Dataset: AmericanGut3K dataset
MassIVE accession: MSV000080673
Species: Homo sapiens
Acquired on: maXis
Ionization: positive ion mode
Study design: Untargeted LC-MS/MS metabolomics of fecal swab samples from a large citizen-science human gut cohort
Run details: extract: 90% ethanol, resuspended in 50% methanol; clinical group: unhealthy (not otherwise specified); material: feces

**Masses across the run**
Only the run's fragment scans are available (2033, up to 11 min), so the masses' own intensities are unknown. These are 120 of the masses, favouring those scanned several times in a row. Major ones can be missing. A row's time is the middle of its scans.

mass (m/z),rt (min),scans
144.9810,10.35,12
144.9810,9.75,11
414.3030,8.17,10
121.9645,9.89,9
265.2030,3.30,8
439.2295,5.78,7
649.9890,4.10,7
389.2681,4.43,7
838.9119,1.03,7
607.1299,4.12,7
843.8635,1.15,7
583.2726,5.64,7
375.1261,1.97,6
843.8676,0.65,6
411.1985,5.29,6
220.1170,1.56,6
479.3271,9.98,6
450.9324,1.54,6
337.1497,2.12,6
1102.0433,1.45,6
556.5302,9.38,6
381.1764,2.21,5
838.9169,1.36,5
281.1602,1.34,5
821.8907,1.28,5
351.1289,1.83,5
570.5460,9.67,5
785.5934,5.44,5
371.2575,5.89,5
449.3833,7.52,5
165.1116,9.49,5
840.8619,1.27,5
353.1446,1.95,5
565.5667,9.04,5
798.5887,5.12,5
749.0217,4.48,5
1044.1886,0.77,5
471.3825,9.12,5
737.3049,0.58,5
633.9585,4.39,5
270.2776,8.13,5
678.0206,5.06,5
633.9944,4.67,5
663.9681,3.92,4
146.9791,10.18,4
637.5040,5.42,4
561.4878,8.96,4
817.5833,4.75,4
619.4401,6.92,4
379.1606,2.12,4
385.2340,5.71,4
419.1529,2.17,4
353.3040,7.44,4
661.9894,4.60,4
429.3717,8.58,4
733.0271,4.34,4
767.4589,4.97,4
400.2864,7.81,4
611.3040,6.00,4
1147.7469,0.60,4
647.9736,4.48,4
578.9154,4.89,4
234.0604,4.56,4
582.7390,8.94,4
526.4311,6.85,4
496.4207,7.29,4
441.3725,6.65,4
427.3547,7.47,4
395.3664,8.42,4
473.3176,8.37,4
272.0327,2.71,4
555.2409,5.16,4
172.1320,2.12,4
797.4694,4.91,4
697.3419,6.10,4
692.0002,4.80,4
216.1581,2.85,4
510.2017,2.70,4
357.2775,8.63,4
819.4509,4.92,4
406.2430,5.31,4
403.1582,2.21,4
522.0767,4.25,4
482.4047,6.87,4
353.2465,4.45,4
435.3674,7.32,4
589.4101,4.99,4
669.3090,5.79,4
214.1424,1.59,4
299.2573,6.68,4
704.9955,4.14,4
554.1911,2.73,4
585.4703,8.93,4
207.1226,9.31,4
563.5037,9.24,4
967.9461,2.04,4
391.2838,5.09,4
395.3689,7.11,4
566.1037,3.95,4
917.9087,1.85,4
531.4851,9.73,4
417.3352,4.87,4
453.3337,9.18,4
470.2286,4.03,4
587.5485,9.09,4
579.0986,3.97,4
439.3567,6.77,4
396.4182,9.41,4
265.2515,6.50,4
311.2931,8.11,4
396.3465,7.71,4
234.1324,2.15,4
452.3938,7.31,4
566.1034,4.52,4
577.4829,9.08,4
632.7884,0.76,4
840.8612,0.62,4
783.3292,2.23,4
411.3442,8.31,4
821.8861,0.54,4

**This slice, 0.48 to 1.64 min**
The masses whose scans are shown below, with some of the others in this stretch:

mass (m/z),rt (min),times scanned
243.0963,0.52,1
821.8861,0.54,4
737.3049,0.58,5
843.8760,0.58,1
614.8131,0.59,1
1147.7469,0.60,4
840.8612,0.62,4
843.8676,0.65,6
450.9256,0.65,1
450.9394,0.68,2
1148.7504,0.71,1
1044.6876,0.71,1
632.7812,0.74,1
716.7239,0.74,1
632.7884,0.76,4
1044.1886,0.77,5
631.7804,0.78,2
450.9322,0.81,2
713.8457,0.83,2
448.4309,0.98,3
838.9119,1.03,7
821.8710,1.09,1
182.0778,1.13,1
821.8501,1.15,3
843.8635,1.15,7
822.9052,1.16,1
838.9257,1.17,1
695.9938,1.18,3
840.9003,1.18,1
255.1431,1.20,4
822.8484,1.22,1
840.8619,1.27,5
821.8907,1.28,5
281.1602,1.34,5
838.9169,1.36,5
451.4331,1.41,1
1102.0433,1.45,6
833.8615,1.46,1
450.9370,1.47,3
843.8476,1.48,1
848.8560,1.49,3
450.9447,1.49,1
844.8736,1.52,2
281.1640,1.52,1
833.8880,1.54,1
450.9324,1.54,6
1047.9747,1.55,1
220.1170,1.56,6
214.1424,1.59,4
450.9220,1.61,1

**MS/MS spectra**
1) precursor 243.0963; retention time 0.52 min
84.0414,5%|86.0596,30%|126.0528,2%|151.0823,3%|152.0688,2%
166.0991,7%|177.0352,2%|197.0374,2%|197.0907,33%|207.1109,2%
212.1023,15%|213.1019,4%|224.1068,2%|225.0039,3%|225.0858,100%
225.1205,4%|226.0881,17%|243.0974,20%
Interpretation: Ion C10H15N2O5+, likely [M+H]+ of C10H14N2O5; structure open.
Candidates for C10H14N2O5 [M+H]+, with the chance of each: O=C(O)CCC1NC(=O)C2CC(O)CN2C1=O (in silico) 21% | other 79%

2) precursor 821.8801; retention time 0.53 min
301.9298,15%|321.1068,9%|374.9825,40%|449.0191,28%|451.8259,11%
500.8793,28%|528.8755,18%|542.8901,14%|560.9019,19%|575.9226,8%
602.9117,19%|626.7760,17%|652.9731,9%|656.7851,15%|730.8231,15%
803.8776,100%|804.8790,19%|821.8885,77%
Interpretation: Tentative: Iohexol (C19H26I3N3O9, [M+H]+), c1(I)c(C(=O)NCC(O)CO)c(I)c(C(=O)NCC(O)CO)c(I)c1N(CC(O)CO)C(C)=O, or a close isomer.

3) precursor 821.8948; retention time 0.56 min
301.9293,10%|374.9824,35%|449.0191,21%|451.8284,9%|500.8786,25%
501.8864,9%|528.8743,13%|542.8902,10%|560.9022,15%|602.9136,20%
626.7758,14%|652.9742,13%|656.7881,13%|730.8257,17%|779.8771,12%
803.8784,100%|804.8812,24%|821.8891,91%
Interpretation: Losses from the precursor: H2O to 803.8784, C2H2O to 779.8771, C3H9NO2 to 730.8257. Formula: undetermined. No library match.

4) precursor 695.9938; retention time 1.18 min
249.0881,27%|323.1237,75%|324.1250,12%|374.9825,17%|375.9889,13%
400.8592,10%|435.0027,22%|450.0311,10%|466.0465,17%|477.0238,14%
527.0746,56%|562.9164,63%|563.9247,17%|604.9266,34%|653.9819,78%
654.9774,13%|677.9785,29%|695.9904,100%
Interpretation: Losses from the precursor: H2O to 677.9785, C2H2O to 653.9819, C3H9NO2 to 604.9266. Formula: undetermined. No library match.

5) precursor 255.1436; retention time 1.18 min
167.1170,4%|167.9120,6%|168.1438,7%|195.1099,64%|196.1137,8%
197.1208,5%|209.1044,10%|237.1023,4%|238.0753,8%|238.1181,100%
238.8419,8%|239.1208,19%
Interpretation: Ion C11H19N4O3+, likely [M+H]+ of C11H18N4O3; structure open. A better scan would help confirm this.
Candidates for C11H18N4O3 [M+H]+, with the chance of each: NC(=O)NCCCC1NC(=O)C2CCCN2C1=O (in silico) 20% | other 80%

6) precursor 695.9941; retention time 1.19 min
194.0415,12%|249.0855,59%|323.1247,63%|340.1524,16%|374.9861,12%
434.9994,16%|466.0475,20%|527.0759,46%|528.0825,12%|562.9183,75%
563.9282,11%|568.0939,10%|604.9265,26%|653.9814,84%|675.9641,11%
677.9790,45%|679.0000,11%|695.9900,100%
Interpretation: Losses from the precursor: H2O to 677.9790, C2H2O to 653.9814, C3H9NO2 to 604.9265. Formula: undetermined. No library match.

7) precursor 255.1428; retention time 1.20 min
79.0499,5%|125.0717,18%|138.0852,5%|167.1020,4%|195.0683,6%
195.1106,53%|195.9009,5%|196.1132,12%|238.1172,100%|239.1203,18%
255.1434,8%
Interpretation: Ion C11H19N4O3+, likely [M+H]+ of C11H18N4O3; structure open. A better scan would help confirm this.
Candidates for C11H18N4O3 [M+H]+, with the chance of each: NC(=O)NCCCC1NC(=O)C2CCCN2C1=O (in silico) 20% | other 80%

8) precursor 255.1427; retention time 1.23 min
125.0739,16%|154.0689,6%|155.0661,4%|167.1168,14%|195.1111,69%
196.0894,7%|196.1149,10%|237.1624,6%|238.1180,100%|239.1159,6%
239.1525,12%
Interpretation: Ion C11H19N4O3+, likely [M+H]+ of C11H18N4O3; structure open. A better scan would help confirm this.
Candidates for C11H18N4O3 [M+H]+, with the chance of each: NC(=O)NCCCC1NC(=O)C2CCCN2C1=O (in silico) 20% | other 80%

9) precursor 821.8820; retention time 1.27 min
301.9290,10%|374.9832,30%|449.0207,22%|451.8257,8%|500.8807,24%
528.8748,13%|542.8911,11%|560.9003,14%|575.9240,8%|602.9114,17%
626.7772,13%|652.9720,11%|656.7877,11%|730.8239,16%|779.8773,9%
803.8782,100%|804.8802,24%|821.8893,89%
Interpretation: Formula C19H26I3N3O9, ion [M+H]+. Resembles Iohexol (CC(=O)N(CC(O)CO)c1c(I)c(C(=O)NCC(O)CO)c(I)c(C(=O)NCC(O)CO)c1I) but not peak for peak; possibly an isomer.

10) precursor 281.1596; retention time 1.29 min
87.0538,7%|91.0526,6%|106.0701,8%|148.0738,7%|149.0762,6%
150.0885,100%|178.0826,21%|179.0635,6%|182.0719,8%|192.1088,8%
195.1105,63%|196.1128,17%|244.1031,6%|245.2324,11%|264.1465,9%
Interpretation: Ion C13H21N4O3+, likely [M+H]+ of C13H20N4O3; structure open.

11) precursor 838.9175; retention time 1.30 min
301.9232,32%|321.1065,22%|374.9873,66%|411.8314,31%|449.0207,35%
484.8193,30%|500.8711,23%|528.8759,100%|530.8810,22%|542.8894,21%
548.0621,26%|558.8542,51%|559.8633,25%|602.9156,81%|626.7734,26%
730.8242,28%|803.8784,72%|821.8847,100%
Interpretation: Elutes with scan 9, and together they fit one molecule, C19H26I3N3O9, as [M+H]+ there and [M+NH4]+ here. Going by this scan only: Losses from the precursor: NH3 to 821.8847, H2O + NH3 to 803.8784. Formula: undetermined. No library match.

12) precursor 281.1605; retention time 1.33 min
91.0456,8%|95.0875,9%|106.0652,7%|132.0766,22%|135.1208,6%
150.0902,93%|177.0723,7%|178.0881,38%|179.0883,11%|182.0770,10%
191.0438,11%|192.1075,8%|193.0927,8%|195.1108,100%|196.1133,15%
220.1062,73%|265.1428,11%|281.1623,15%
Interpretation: Low-mass fragments fit 106.0652 C7H8N+. Tentative formulas, best first: C13H21N4O3+ 0.15. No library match.

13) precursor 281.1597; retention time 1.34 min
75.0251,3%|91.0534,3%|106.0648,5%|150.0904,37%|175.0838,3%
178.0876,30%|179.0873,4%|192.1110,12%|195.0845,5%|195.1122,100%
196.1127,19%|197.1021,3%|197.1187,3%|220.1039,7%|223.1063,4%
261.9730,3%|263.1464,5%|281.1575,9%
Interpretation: Ion C13H21N4O3+, likely [M+H]+ of C13H20N4O3; structure open.

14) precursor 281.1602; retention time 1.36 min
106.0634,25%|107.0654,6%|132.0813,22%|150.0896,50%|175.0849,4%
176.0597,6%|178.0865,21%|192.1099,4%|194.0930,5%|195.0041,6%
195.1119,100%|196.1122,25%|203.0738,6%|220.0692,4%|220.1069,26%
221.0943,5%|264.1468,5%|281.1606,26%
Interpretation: Tentative formulas, best first: C13H21N4O3+ 0.19. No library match.

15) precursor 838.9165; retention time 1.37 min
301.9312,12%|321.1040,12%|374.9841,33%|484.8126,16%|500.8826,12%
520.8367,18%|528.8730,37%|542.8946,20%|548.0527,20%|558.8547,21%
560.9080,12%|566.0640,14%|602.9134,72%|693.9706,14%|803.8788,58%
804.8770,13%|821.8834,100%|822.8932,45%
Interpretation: Appears at about the same time as scan 9, and the two masses fit one molecule, C19H26I3N3O9, as [M+H]+ there and [M+NH4]+ here. Going by this scan only: Losses from the precursor: NH3 to 821.8834, H2O + NH3 to 803.8788. Formula: undetermined. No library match.

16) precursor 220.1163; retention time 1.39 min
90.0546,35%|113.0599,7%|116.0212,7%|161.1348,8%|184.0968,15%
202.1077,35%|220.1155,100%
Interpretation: [M+H]+ of C9H17NO5, probably pantothenic acid, CC(C)(CO)C(O)C(=O)NCCC(=O)O.
Candidates for C9H17NO5 [M+H]+, with the chance of each: pantothenic acid, CC(C)(CO)C(O)C(=O)NCCC(=O)O 88% | other 12%

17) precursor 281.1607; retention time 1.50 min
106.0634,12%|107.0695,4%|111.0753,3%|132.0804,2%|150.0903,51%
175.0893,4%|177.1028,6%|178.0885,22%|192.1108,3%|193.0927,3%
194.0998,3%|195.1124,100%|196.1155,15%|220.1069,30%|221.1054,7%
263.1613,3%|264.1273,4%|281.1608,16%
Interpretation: Ion C13H21N4O3+, likely [M+H]+ of C13H20N4O3; structure open.

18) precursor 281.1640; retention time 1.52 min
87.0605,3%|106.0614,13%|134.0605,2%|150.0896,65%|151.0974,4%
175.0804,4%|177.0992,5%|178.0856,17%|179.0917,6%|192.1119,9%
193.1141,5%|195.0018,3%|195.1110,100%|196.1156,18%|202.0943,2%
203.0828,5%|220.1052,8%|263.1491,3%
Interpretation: Tentative composition C18H21N2O+. Some main peaks are unassigned, so the spectrum may be mixed.

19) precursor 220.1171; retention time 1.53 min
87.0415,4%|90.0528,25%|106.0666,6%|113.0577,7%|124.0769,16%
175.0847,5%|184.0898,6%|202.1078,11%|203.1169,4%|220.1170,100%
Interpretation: Composition C9H18NO5+; not identified further. A better scan would help confirm this.

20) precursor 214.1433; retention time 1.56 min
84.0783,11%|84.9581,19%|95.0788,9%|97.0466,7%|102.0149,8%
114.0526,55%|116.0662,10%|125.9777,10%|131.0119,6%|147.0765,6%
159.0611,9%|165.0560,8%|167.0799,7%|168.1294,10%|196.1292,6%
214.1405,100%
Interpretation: Tentative composition C11H20NO3+.

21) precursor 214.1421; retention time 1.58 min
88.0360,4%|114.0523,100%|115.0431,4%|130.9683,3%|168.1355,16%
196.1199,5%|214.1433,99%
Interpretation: Losses from the precursor: CH2O2 to 168.1355. Tentative composition C11H20NO3+. A better scan would help confirm this.

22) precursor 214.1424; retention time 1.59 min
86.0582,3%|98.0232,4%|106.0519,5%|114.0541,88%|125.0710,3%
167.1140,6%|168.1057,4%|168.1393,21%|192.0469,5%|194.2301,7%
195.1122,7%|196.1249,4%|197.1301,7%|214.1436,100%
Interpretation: Ion C11H20NO3+, likely [M+H]+ of C11H19NO3; structure open. A better scan would help confirm this.

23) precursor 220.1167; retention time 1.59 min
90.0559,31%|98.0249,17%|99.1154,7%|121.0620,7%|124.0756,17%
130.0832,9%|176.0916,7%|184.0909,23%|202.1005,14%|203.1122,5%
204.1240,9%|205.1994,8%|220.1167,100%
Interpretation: Ion C9H18NO5+, likely [M+H]+ of C9H17NO5; structure open.

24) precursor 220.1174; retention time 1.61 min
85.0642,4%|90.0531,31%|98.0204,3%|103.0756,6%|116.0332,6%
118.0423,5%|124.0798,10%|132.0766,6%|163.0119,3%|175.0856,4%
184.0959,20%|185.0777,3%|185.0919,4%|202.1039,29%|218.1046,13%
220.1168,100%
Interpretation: Losses from the precursor: 2 H2O to 184.0959. Composition C9H18NO5+; not identified further. A better scan would help confirm this.

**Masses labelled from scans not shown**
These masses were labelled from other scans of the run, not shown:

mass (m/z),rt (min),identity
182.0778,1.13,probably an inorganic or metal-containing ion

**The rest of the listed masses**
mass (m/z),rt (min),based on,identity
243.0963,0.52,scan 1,probably C10H14N2O5 [M+H]+
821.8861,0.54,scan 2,"tentatively Iohexol or an isomer, C19H26I3N3O9 [M+H]+"
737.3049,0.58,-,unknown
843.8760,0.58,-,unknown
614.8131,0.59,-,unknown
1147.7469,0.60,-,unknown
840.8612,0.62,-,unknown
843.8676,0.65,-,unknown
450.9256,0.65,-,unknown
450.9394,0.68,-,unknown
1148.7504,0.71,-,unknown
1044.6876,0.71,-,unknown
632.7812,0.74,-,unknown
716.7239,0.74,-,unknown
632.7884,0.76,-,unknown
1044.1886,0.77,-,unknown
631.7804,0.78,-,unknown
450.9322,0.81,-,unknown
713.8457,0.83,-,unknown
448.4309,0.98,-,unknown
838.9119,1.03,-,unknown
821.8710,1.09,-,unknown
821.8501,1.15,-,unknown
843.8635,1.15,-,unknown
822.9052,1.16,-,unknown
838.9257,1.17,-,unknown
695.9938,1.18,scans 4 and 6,unknown
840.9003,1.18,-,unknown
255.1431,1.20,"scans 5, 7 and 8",probably C11H18N4O3 [M+H]+
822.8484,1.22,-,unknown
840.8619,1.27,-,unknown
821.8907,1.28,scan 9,"tentatively Iohexol or an isomer, C19H26I3N3O9 [M+H]+"
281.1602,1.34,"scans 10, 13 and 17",probably C13H20N4O3 [M+H]+
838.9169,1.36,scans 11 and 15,unknown
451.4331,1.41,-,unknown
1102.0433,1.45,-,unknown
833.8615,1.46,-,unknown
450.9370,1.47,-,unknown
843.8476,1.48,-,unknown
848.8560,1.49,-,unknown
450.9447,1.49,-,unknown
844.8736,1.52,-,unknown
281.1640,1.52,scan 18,tentatively C18H21N2O+ (the spectrum may be mixed)
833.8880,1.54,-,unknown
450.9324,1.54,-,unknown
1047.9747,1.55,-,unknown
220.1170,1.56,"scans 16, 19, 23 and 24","likely pantothenic acid, C9H17NO5 [M+H]+"
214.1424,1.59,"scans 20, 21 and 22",probably C11H19NO3 [M+H]+
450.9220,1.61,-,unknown